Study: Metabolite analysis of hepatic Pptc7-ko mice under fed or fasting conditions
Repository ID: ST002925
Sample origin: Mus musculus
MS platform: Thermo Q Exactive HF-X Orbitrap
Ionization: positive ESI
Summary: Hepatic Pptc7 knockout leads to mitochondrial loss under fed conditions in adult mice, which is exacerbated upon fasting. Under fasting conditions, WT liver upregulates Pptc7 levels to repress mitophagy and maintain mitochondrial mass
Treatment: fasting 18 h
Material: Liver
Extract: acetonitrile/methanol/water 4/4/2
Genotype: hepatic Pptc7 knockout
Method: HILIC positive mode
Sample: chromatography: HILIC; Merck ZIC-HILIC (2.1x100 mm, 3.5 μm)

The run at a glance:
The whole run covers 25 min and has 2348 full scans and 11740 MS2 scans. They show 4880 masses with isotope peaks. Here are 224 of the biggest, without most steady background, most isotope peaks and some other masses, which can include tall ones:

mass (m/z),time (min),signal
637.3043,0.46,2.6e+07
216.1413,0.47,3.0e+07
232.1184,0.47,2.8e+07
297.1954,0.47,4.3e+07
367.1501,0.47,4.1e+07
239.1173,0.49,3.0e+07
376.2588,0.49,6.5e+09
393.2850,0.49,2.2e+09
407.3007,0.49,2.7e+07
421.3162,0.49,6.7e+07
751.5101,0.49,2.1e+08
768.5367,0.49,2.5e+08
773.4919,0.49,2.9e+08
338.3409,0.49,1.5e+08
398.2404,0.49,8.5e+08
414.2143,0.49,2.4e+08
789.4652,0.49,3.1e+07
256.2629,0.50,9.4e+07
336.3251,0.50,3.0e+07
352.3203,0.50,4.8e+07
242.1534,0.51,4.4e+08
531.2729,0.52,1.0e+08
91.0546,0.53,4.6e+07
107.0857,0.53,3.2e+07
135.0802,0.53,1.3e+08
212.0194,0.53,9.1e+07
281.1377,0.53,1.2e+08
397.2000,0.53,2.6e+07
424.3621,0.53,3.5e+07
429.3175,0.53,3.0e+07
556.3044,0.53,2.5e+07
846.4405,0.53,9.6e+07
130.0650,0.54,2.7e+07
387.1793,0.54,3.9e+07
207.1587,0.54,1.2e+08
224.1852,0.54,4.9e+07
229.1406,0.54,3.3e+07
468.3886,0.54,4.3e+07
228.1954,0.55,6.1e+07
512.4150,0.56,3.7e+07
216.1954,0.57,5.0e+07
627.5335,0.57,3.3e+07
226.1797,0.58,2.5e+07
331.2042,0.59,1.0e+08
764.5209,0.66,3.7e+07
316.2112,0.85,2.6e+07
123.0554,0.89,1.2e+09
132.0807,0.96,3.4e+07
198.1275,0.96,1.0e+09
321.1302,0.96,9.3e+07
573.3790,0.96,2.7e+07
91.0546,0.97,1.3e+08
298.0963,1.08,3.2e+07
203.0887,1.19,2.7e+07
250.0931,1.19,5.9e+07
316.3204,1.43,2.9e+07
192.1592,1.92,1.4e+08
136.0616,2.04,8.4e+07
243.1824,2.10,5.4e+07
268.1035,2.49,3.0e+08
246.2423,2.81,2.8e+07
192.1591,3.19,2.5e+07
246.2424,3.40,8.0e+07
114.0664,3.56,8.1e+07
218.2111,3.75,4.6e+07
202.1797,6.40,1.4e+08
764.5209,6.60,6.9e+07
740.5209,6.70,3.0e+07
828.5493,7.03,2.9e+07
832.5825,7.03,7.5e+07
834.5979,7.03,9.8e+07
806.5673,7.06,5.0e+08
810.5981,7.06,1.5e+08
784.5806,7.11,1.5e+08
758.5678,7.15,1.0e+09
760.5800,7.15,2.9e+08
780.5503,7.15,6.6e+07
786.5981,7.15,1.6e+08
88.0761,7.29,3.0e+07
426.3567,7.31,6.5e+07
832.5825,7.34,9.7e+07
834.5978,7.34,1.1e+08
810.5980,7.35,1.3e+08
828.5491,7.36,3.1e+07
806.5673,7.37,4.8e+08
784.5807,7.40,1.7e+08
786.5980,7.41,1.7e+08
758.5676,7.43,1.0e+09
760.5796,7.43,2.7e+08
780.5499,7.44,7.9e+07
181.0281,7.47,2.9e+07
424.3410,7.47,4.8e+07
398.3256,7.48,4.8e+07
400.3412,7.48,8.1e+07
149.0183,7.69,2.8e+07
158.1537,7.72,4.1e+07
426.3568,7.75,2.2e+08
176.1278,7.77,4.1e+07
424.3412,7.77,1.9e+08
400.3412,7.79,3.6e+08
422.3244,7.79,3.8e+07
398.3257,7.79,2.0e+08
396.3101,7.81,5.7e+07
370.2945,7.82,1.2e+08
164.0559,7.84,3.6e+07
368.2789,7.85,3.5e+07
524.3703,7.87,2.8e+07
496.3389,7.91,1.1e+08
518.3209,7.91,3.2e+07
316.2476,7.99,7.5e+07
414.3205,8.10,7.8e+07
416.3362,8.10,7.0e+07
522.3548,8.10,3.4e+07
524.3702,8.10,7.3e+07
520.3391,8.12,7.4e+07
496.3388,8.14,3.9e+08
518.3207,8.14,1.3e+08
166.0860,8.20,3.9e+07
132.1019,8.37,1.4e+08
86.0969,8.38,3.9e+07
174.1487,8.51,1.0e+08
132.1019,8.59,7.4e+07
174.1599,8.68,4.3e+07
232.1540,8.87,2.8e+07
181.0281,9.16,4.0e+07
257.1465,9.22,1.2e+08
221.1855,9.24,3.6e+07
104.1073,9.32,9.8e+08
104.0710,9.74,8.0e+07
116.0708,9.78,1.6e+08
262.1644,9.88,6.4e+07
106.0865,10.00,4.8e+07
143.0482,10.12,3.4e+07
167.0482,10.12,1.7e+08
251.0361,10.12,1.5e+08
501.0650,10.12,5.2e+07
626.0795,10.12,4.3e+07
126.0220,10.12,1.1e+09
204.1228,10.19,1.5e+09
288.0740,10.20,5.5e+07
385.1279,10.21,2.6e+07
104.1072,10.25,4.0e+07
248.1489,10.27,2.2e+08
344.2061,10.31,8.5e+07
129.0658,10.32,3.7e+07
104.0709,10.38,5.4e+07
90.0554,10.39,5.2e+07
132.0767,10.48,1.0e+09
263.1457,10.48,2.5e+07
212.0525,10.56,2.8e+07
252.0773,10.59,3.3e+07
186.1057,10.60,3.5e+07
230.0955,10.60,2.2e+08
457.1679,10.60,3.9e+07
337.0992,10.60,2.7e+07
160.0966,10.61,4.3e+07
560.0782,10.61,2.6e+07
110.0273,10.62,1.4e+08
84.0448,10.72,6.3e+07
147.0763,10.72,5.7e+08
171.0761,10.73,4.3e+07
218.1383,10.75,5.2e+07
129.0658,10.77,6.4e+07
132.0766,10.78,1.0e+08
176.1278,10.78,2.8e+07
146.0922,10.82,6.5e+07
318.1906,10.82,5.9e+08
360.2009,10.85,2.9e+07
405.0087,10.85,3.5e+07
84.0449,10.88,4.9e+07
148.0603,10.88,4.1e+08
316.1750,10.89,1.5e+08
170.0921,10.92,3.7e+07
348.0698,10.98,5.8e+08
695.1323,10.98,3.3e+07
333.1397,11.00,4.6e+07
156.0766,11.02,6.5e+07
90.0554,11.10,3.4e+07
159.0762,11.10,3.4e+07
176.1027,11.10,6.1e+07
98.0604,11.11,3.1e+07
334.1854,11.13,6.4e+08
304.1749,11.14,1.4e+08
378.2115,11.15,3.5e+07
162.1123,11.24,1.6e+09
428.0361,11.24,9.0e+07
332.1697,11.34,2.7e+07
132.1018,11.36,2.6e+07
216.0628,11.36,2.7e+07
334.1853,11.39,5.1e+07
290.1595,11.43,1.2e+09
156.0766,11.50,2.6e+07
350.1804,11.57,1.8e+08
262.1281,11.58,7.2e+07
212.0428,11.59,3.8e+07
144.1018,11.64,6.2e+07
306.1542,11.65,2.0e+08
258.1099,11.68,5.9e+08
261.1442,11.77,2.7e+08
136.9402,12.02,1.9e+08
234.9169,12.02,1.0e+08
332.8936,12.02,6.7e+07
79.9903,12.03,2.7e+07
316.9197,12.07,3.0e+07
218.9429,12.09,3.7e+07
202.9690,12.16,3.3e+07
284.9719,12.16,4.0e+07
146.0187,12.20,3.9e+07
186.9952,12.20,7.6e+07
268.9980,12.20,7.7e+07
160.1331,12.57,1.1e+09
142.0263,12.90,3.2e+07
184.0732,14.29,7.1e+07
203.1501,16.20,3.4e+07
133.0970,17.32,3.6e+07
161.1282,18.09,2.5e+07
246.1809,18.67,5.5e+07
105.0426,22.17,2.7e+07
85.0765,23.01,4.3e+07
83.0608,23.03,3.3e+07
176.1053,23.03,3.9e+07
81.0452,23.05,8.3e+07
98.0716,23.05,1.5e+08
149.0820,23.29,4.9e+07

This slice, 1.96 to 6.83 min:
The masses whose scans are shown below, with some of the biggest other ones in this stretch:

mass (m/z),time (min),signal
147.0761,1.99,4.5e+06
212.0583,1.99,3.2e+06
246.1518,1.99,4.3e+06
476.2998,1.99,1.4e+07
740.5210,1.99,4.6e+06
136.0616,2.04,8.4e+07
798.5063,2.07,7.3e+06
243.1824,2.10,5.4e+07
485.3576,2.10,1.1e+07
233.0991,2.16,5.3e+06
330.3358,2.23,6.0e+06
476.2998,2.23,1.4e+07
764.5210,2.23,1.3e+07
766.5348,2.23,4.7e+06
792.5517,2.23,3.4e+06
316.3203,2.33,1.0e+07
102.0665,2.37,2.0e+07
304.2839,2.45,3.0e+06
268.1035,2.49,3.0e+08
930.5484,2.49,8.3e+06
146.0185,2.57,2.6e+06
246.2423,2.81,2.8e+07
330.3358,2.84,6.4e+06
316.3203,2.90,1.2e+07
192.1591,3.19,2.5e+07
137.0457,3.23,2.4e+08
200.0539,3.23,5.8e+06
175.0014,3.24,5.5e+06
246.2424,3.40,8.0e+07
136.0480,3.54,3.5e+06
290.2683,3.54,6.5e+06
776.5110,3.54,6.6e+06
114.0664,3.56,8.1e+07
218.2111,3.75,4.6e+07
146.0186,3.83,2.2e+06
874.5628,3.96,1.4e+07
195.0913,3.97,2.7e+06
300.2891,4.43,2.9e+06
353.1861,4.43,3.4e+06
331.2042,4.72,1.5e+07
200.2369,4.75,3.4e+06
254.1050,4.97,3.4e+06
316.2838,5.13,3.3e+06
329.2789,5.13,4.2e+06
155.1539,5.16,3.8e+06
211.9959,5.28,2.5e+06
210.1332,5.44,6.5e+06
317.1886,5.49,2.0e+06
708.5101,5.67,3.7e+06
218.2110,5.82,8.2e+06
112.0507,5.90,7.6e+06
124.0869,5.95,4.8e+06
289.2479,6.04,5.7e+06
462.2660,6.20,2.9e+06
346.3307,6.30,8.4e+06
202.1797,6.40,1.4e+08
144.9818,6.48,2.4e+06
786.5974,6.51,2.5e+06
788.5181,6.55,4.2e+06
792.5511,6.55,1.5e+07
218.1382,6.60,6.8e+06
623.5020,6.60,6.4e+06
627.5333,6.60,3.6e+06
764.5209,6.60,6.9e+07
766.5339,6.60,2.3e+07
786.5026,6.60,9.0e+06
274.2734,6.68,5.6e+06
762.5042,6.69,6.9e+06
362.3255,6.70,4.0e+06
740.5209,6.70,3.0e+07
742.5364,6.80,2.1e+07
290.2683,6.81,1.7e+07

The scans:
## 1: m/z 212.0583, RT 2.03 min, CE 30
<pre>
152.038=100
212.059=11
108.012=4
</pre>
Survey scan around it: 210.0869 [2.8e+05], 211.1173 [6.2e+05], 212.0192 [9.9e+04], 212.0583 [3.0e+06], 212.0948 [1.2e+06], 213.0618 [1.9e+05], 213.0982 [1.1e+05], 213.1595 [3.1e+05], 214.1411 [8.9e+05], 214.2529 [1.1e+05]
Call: Ion C6H14NO5S+, likely [M+H]+ of C6H13NO5S; structure open. (p = 1.00).
Assigned peaks: 108.012: C2H6NO2S+ | 152.038: C4H10NO3S+ loss of C2H4O2 | 212.059: precursor
Possible structures for C6H13NO5S [M+H]+ (probability): 24% 3-(2-sulfoethylamino)butanoic acid, CC(CC(=O)O)NCCS(=O)(=O)O | 76% something else

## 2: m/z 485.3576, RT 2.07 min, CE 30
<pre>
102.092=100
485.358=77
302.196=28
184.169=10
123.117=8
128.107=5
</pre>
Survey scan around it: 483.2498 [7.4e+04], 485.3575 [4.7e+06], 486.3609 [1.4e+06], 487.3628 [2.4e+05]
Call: Composition C26H49N2O6+; not identified further. (p = 0.99).
Assigned peaks: 102.092: C5H12NO+ | 123.117: C9H15+ | 128.107: C7H14NO+ | 184.169: C11H22NO+ | 302.196: C15H28NO5+ | 485.358: precursor

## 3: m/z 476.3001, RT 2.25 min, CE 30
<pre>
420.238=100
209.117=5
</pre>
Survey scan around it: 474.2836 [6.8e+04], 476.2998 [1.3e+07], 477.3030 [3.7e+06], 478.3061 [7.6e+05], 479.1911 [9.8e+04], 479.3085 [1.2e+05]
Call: Composition C27H42NO6+; not identified further. (p = 1.00).
Assigned peaks: 209.117: C12H17O3+ | 420.238: C23H34NO6+ loss of C4H8

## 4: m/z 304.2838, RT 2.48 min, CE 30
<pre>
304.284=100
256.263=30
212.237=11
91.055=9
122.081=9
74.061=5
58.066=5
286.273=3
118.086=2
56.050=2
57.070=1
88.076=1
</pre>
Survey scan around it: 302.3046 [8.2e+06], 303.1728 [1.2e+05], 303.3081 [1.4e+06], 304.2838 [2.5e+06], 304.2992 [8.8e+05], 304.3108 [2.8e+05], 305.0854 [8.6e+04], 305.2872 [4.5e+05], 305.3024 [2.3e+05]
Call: Composition C17H38NO3+; not identified further. (p = 0.95).
Assigned peaks: 56.050: C3H6N+ | 57.070: C4H9+ | 58.066: C3H8N+ | 74.061: C3H8NO+ | 88.076: C4H10NO+ | 91.055: C7H7+ | 118.086: C5H12NO2+ | 122.081: C4H12NO3+ | 212.237: C14H30N+ loss of C3H8O3 | 256.263: C16H34NO+ loss of CH4O2 | 286.273: C17H36NO2+ loss of H2O | 304.284: precursor

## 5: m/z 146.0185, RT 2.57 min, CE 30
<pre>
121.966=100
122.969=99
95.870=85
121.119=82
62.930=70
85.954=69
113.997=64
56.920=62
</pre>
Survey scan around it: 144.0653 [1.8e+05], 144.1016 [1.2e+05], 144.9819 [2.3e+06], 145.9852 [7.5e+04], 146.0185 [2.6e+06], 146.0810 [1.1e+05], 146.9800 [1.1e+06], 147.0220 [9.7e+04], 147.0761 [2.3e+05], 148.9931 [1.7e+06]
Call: Likely inorganic or metal-containing ion. (p = 0.65)

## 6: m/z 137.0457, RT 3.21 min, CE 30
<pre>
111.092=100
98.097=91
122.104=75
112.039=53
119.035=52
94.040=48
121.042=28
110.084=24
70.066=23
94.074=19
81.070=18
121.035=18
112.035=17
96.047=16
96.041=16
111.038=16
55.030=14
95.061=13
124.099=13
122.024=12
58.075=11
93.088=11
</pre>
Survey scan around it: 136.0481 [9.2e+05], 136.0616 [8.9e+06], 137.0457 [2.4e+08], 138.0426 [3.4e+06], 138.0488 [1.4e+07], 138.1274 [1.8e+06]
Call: Ion C5H5N4O+, likely [M+H]+ of C5H4N4O; structure open. Much of the strong signal is not assigned to this ion.

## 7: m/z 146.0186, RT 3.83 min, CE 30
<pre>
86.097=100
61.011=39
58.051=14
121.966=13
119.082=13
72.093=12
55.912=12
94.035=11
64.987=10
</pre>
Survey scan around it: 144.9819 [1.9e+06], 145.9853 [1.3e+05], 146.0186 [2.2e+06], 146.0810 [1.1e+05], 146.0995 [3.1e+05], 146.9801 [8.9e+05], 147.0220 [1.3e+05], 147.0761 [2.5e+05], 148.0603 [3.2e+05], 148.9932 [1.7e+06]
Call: No confident formula. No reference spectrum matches.

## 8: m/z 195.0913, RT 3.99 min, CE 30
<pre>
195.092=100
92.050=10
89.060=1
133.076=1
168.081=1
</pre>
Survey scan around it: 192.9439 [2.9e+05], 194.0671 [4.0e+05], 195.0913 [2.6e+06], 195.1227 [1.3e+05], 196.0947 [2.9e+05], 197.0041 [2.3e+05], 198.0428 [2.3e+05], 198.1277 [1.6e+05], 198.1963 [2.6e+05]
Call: Composition C13H11N2+; not identified further. (p = 0.97).
Assigned peaks: 92.050: C6H6N+ | 168.081: C12H10N+ loss of HCN | 195.092: precursor

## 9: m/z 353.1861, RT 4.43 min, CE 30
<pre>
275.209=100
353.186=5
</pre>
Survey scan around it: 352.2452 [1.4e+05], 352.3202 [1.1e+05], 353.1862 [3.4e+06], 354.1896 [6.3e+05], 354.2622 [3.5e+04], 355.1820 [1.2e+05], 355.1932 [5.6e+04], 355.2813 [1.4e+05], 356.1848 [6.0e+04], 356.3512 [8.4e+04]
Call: Composition C16H30N2NaO3S+; not identified further. (p = 0.94). Class: Carboxylic acids and derivatives. This ion alone may not settle the call.
Assigned peaks: 275.209: C15H28N2NaO+ loss of CH2O2S | 353.186: precursor

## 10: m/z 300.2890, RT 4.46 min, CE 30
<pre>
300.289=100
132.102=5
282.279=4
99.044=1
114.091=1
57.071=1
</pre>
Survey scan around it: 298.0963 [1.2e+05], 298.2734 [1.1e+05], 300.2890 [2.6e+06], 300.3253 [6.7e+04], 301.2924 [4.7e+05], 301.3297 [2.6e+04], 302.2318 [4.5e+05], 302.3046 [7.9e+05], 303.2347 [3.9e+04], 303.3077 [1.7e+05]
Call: Composition C18H38NO2+; not identified further. (p = 1.00).
Assigned peaks: 57.071: C4H9+ | 99.044: C5H7O2+ | 114.091: C6H12NO+ | 132.102: C6H14NO2+ | 282.279: C18H36NO+ loss of H2O | 300.289: precursor

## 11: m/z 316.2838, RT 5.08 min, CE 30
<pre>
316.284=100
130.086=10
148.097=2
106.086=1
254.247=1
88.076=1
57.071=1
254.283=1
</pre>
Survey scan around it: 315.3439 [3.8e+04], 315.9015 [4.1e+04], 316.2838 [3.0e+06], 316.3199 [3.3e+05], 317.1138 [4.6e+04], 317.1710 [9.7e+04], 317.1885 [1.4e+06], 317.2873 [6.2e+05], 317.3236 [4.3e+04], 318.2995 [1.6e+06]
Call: Composition C18H38NO3+; not identified further. (p = 0.99).
Assigned peaks: 57.071: C4H9+ | 88.076: C4H10NO+ | 106.086: C4H12NO2+ | 130.086: C6H12NO2+ | 148.097: C6H14NO3+ | 254.247: C16H32NO+ loss of C2H6O2 | 254.283: C17H36N+ loss of CH2O3 | 316.284: precursor

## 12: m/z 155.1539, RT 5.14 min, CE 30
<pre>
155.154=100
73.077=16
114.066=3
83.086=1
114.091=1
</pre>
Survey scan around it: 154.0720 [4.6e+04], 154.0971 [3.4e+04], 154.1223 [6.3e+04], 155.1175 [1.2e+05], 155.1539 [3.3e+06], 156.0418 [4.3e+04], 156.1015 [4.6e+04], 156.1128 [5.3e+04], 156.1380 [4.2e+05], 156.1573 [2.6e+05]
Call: Composition C9H19N2+; not identified further. (p = 0.99).
Assigned peaks: 73.077: C3H9N2+ loss of C6H10 | 83.086: C6H11+ loss of C3H8N2 | 155.154: precursor
Possible structures for C9H18N2 [M+H]+ (probability): 13% N'-cyclohexyl-N,N-dimethylmethanimidamide, CN(C)C=NC1CCCCC1 | 11% N'-cyclohexylpropanimidamide, CCC(N)=NC1CCCCC1 | 3% N-cyclohexyl-N-methylethanimidamide, CC(=N)N(C)C1CCCCC1 | 73% something else

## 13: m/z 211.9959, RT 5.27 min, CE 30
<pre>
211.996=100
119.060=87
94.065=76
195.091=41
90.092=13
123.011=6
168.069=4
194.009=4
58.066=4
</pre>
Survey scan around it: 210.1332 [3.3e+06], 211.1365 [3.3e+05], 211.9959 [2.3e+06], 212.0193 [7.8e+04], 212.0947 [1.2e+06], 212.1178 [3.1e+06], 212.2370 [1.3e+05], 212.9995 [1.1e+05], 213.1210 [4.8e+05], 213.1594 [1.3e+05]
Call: No confident formula. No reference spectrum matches. The spectrum may be mixed.

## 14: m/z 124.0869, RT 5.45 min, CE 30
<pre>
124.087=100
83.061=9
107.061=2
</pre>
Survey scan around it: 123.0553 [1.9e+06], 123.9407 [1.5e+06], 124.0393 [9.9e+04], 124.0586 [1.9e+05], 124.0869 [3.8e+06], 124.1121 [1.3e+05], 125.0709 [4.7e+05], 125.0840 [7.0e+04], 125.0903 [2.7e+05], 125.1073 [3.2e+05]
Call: Composition C6H10N3+; not identified further. A better scan would help confirm this. (p = 0.98).
Assigned peaks: 83.061: C4H7N2+ loss of C2H3N | 107.061: C6H7N2+ loss of NH3 | 124.087: precursor

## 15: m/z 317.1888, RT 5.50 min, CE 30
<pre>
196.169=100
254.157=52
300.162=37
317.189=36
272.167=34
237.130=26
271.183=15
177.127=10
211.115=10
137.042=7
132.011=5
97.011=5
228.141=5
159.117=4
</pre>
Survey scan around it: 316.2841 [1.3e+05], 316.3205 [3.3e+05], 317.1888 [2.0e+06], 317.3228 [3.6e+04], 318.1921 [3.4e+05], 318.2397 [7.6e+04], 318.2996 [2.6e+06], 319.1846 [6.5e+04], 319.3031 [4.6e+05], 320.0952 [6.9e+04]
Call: Ion C15H29N2O3S+, likely [M+H]+ of C15H28N2O3S; structure open. (p = 0.77).
Assigned peaks: 97.011: C5H5S+ | 132.011: C4H6NO2S+ | 137.042: C8H9S+ | 159.117: C12H15+ | 177.127: C12H17O+ | 196.169: C12H22NO+ | 211.115: C12H19OS+ | 228.141: C12H22NOS+ loss of C3H7NO2 | 237.130: C14H21OS+ | 254.157: C14H24NOS+ loss of CH5NO2 | 271.183: C14H27N2OS+ loss of CH2O2 | 272.167: C14H26NO2S+ loss of CH3NO | 300.162: C15H26NO3S+ loss of NH3 | 317.189: precursor

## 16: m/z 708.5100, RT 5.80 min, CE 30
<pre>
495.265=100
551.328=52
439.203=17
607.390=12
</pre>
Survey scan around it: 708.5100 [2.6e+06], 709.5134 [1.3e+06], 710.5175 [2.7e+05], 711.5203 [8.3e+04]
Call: Formula candidates: C44H71NO4P+, score 0.41. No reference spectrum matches.

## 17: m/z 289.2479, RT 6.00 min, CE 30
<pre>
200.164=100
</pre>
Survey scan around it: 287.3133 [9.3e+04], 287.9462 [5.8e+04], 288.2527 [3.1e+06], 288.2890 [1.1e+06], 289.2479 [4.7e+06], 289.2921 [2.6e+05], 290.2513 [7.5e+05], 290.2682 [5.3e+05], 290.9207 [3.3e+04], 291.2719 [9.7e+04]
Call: Formula candidates: C15H33N2O3+, score 0.86. If right, neutral C15H32N2O3, [M+H]+. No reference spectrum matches.

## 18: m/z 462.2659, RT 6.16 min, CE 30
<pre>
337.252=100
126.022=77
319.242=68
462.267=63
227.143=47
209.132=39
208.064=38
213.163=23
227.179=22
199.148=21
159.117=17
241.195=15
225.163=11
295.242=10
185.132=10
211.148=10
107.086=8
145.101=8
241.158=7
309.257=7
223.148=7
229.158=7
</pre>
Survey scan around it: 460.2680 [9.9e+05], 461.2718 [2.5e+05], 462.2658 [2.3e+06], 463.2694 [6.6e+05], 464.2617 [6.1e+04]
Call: Tentative composition C26H40NO4S+. (p = 0.64).
Assigned peaks: 107.086: C8H11+ | 126.022: C2H8NO3S+ | 145.101: C11H13+ | 159.117: C12H15+ | 185.132: C14H17+ | 199.148: C15H19+ | 208.064: C7H14NO4S+ | 209.132: C16H17+ | 211.148: C16H19+ | 213.163: C16H21+ | 223.148: C17H19+ | 225.163: C17H21+ | 227.143: C16H19O+ | 227.179: C17H23+ | 229.158: C16H21O+ | 241.158: C17H21O+ | 241.195: C18H25+ | 295.242: C22H31+ | 319.242: C24H31+ | 337.252: C24H33O+ | 462.267: precursor

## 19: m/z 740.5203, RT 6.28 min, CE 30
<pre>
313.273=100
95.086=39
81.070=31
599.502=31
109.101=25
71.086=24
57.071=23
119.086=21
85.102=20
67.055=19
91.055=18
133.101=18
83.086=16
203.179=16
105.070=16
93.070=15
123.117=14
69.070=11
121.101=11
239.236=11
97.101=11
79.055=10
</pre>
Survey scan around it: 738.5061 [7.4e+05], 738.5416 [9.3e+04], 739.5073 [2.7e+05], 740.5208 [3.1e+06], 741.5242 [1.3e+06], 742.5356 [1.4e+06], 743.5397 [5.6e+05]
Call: Level 3: PE 36:4 | C41H74NO8P | [M+H]+. Sum composition; the individual chains are not resolved.
Assigned peaks: 57.071: C4H9+ | 67.055: C5H7+ | 69.070: C5H9+ | 71.086: C5H11+ | 79.055: C6H7+ | 81.070: C6H9+ | 83.086: C6H11+ | 85.102: C6H13+ | 91.055: C7H7+ | 93.070: C7H9+ | 95.086: C7H11+ | 97.101: C7H13+ | 105.070: C8H9+ | 109.101: C8H13+ | 119.086: C9H11+ | 121.101: C9H13+ | 123.117: C9H15+ | 133.101: C10H13+ | 203.179: C15H23+ | 239.236: C16H31O+ | 313.273: C19H37O3+ | 599.502: C39H67O4+

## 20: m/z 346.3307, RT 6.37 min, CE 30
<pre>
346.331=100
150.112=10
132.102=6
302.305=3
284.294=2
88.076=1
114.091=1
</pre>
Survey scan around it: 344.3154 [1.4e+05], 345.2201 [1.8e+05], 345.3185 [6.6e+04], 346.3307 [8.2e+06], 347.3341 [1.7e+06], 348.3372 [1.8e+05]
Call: Composition C20H44NO3+; not identified further. (p = 1.00). Class: Organonitrogen compounds.
Assigned peaks: 88.076: C4H10NO+ | 114.091: C6H12NO+ | 132.102: C6H14NO2+ | 150.112: C6H16NO3+ | 284.294: C18H38NO+ loss of C2H6O2 | 302.305: C18H40NO2+ loss of C2H4O | 346.331: precursor

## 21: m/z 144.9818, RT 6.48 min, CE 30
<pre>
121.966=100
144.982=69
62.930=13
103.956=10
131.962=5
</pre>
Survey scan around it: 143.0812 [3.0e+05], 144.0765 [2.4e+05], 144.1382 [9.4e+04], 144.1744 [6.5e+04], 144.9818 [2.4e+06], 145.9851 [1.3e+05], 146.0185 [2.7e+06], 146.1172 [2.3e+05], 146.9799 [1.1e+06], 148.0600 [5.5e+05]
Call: Likely inorganic or metal-containing ion. (p = 0.80)

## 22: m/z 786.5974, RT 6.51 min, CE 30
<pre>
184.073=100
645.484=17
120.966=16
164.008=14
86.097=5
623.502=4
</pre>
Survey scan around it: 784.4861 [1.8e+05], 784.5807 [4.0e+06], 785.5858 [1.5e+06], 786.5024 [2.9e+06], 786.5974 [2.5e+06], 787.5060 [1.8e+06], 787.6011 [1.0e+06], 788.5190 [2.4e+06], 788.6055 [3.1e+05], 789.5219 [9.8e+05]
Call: Composition C44H85NO8P+; not identified further. (p = 0.93).
Assigned peaks: 86.097: C5H12N+ | 184.073: C5H15NO4P+ | 645.484: C36H70O7P+

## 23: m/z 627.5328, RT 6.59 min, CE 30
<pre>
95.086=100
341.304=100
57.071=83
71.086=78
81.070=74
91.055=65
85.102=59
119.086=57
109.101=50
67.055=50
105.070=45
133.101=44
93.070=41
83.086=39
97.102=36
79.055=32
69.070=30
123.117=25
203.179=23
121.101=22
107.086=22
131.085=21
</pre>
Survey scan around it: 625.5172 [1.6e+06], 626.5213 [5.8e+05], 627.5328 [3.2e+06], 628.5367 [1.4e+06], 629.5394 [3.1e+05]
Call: Tentative composition C41H71O4+. (p = 0.51).
Assigned peaks: 57.071: C4H9+ | 67.055: C5H7+ | 69.070: C5H9+ | 71.086: C5H11+ | 79.055: C6H7+ | 81.070: C6H9+ | 83.086: C6H11+ | 85.102: C6H13+ | 91.055: C7H7+ | 93.070: C7H9+ | 95.086: C7H11+ | 97.102: C7H13+ | 105.070: C8H9+ | 107.086: C8H11+ | 109.101: C8H13+ | 119.086: C9H11+ | 121.101: C9H13+ | 123.117: C9H15+ | 131.085: C10H11+ | 133.101: C10H13+ | 203.179: C15H23+ | 341.304: C21H41O3+

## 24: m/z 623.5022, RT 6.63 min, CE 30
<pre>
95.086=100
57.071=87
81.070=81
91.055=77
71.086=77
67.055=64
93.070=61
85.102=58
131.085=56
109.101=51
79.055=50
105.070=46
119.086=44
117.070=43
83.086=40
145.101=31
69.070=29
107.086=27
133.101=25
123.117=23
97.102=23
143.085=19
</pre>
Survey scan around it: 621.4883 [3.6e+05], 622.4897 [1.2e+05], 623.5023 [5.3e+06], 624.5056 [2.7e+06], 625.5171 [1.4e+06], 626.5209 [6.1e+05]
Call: Tentative composition C41H67O4+.
Assigned peaks: 57.071: C4H9+ | 67.055: C5H7+ | 69.070: C5H9+ | 71.086: C5H11+ | 79.055: C6H7+ | 81.070: C6H9+ | 83.086: C6H11+ | 85.102: C6H13+ | 91.055: C7H7+ | 93.070: C7H9+ | 95.086: C7H11+ | 97.102: C7H13+ | 105.070: C8H9+ | 107.086: C8H11+ | 109.101: C8H13+ | 117.070: C9H9+ | 119.086: C9H11+ | 123.117: C9H15+ | 131.085: C10H11+ | 133.101: C10H13+ | 143.085: C11H11+ | 145.101: C11H13+

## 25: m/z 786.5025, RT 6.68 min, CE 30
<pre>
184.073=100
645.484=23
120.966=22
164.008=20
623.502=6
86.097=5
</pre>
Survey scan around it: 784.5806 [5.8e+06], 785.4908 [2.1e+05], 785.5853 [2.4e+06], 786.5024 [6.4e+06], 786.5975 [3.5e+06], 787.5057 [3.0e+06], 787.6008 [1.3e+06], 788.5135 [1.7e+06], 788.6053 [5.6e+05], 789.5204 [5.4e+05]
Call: Tentative composition C43H74NNaO8P+. (p = 0.77).
Assigned peaks: 86.097: C5H12N+ | 164.008: C2H8NNaO4P+

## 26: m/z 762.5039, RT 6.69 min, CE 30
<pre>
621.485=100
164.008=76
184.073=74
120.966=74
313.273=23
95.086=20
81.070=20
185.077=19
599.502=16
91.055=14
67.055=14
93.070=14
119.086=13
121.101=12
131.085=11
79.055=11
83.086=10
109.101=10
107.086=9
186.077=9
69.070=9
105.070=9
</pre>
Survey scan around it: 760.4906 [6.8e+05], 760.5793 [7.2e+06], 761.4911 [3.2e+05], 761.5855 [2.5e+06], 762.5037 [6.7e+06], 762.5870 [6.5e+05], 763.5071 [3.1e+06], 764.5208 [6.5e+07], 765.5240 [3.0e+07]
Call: This mass peaks at the same time as that of scan 19, and together they fit one molecule, C41H74NO8P, as [M+H]+ there and [M+Na]+ here. The ion is then C41H74NNaO8P+.
Assigned peaks: 67.055: C5H7+ | 69.070: C5H9+ | 79.055: C6H7+ | 81.070: C6H9+ | 83.086: C6H11+ | 91.055: C7H7+ | 93.070: C7H9+ | 95.086: C7H11+ | 105.070: C8H9+ | 107.086: C8H11+ | 109.101: C8H13+ | 119.086: C9H11+ | 121.101: C9H13+ | 131.085: C10H11+ | 164.008: C2H8NNaO4P+ | 313.273: C19H37O3+ | 621.485: C39H66NaO4+

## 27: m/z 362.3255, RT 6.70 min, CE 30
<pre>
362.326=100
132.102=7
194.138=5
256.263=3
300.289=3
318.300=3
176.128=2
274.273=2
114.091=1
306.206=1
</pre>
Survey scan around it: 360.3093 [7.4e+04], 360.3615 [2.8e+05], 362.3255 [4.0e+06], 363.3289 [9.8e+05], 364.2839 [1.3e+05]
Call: Composition C20H44NO4+; not identified further. (p = 1.00).
Assigned peaks: 114.091: C6H12NO+ | 132.102: C6H14NO2+ | 176.128: C8H18NO3+ | 194.138: C8H20NO4+ | 256.263: C16H34NO+ | 274.273: C16H36NO2+ loss of C4H8O2 | 300.289: C18H38NO2+ loss of C2H6O2 | 318.300: C18H40NO3+ loss of C2H4O | 362.326: precursor

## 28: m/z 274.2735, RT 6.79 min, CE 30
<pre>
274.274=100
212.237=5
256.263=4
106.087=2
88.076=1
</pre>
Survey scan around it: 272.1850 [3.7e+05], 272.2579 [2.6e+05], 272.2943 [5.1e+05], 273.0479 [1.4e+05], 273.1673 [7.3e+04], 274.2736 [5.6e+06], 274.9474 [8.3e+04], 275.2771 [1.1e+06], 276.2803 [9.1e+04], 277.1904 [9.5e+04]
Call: Ion C16H36NO2+, likely [M+H]+ of C16H35NO2; structure open. (p = 0.77).
Assigned peaks: 88.076: C4H10NO+ | 106.087: C4H12NO2+ | 212.237: C14H30N+ loss of C2H6O2 | 256.263: C16H34NO+ loss of H2O | 274.274: precursor
Possible structures for C16H35NO2 [M+H]+ (probability): 32% Lauryldiethanolamine, CCCCCCCCCCCCN(CCO)CCO | 68% something else

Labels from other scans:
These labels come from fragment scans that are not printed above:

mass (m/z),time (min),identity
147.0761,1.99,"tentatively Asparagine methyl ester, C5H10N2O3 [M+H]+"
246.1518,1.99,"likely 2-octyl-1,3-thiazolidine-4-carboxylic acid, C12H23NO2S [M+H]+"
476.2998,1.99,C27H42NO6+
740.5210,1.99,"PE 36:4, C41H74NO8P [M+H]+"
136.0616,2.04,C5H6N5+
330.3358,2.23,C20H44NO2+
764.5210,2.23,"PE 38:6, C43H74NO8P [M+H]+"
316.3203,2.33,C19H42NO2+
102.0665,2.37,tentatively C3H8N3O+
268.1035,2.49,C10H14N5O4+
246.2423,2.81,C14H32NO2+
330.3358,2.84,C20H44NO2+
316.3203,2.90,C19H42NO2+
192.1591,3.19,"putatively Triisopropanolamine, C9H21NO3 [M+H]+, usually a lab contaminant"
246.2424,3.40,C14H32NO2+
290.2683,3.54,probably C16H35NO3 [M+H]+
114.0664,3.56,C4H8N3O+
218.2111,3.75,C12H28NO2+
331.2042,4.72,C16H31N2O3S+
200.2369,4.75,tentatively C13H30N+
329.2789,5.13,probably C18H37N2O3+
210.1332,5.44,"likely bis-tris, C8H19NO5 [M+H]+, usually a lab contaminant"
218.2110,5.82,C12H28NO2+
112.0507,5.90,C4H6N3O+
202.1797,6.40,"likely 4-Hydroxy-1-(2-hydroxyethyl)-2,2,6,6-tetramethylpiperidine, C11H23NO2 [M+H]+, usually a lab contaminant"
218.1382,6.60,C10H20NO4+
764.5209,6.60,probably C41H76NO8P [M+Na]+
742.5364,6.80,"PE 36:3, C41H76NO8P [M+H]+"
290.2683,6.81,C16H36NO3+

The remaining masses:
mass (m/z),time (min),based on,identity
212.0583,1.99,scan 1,probably C6H13NO5S [M+H]+
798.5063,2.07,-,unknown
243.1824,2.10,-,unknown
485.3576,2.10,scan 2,C26H49N2O6+
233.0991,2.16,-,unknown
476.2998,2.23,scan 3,C27H42NO6+
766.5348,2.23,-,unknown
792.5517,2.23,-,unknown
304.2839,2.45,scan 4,C17H38NO3+
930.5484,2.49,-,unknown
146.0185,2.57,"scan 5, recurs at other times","probably an inorganic or metal-containing ion (perhaps background, or a peak's tail)"
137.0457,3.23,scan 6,probably C5H4N4O [M+H]+ (the spectrum may be mixed)
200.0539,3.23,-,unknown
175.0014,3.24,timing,probably [M+K]+ of the molecule that gives 137.0457 (C5H4N4O)
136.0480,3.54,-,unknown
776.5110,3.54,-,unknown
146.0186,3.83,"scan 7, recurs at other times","unknown (perhaps background, or a peak's tail)"
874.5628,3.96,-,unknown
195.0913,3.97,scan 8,C13H11N2+
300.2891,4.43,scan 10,C18H38NO2+
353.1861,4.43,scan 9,probably C16H30N2NaO3S+
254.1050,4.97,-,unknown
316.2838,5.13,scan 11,C18H38NO3+
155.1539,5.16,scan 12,C9H19N2+
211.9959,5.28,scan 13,unknown
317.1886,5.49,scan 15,probably C15H28N2O3S [M+H]+
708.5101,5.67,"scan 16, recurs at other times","unknown (perhaps background, or a peak's tail)"
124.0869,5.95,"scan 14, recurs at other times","probably C6H10N3+ (perhaps background, or a peak's tail)"
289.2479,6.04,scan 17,unknown
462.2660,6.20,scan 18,tentatively C26H40NO4S+
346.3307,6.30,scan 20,C20H44NO3+
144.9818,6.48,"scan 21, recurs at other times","probably an inorganic or metal-containing ion (perhaps background, or a peak's tail)"
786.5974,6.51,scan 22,C44H85NO8P+
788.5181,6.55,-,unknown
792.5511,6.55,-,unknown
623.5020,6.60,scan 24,tentatively C41H67O4+
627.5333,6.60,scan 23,tentatively C41H71O4+
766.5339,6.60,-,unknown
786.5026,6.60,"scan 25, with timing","tentatively C43H74NNaO8P+, though it may just be [M+2Na-H]+ of the molecule that gives 764.5209 (C41H76NO8P)"
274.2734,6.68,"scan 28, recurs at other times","probably C16H35NO2 [M+H]+ (perhaps background, or a peak's tail)"
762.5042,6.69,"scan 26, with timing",probably [M+Na]+ of the molecule that gives 740.5209 (PE 36:4)
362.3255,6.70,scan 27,C20H44NO4+
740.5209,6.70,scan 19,"PE 36:4, C41H74NO8P [M+H]+"

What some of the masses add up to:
- At 3.23 min, 2 masses probably come from one molecule, C5H4N4O: 137.0457 [M+H]+ and 175.0014 [M+K]+.
- At 6.70 min, 2 masses probably come from one molecule, PE 36:4 (C41H74NO8P): 740.5209 [M+H]+ and 762.5042 [M+Na]+.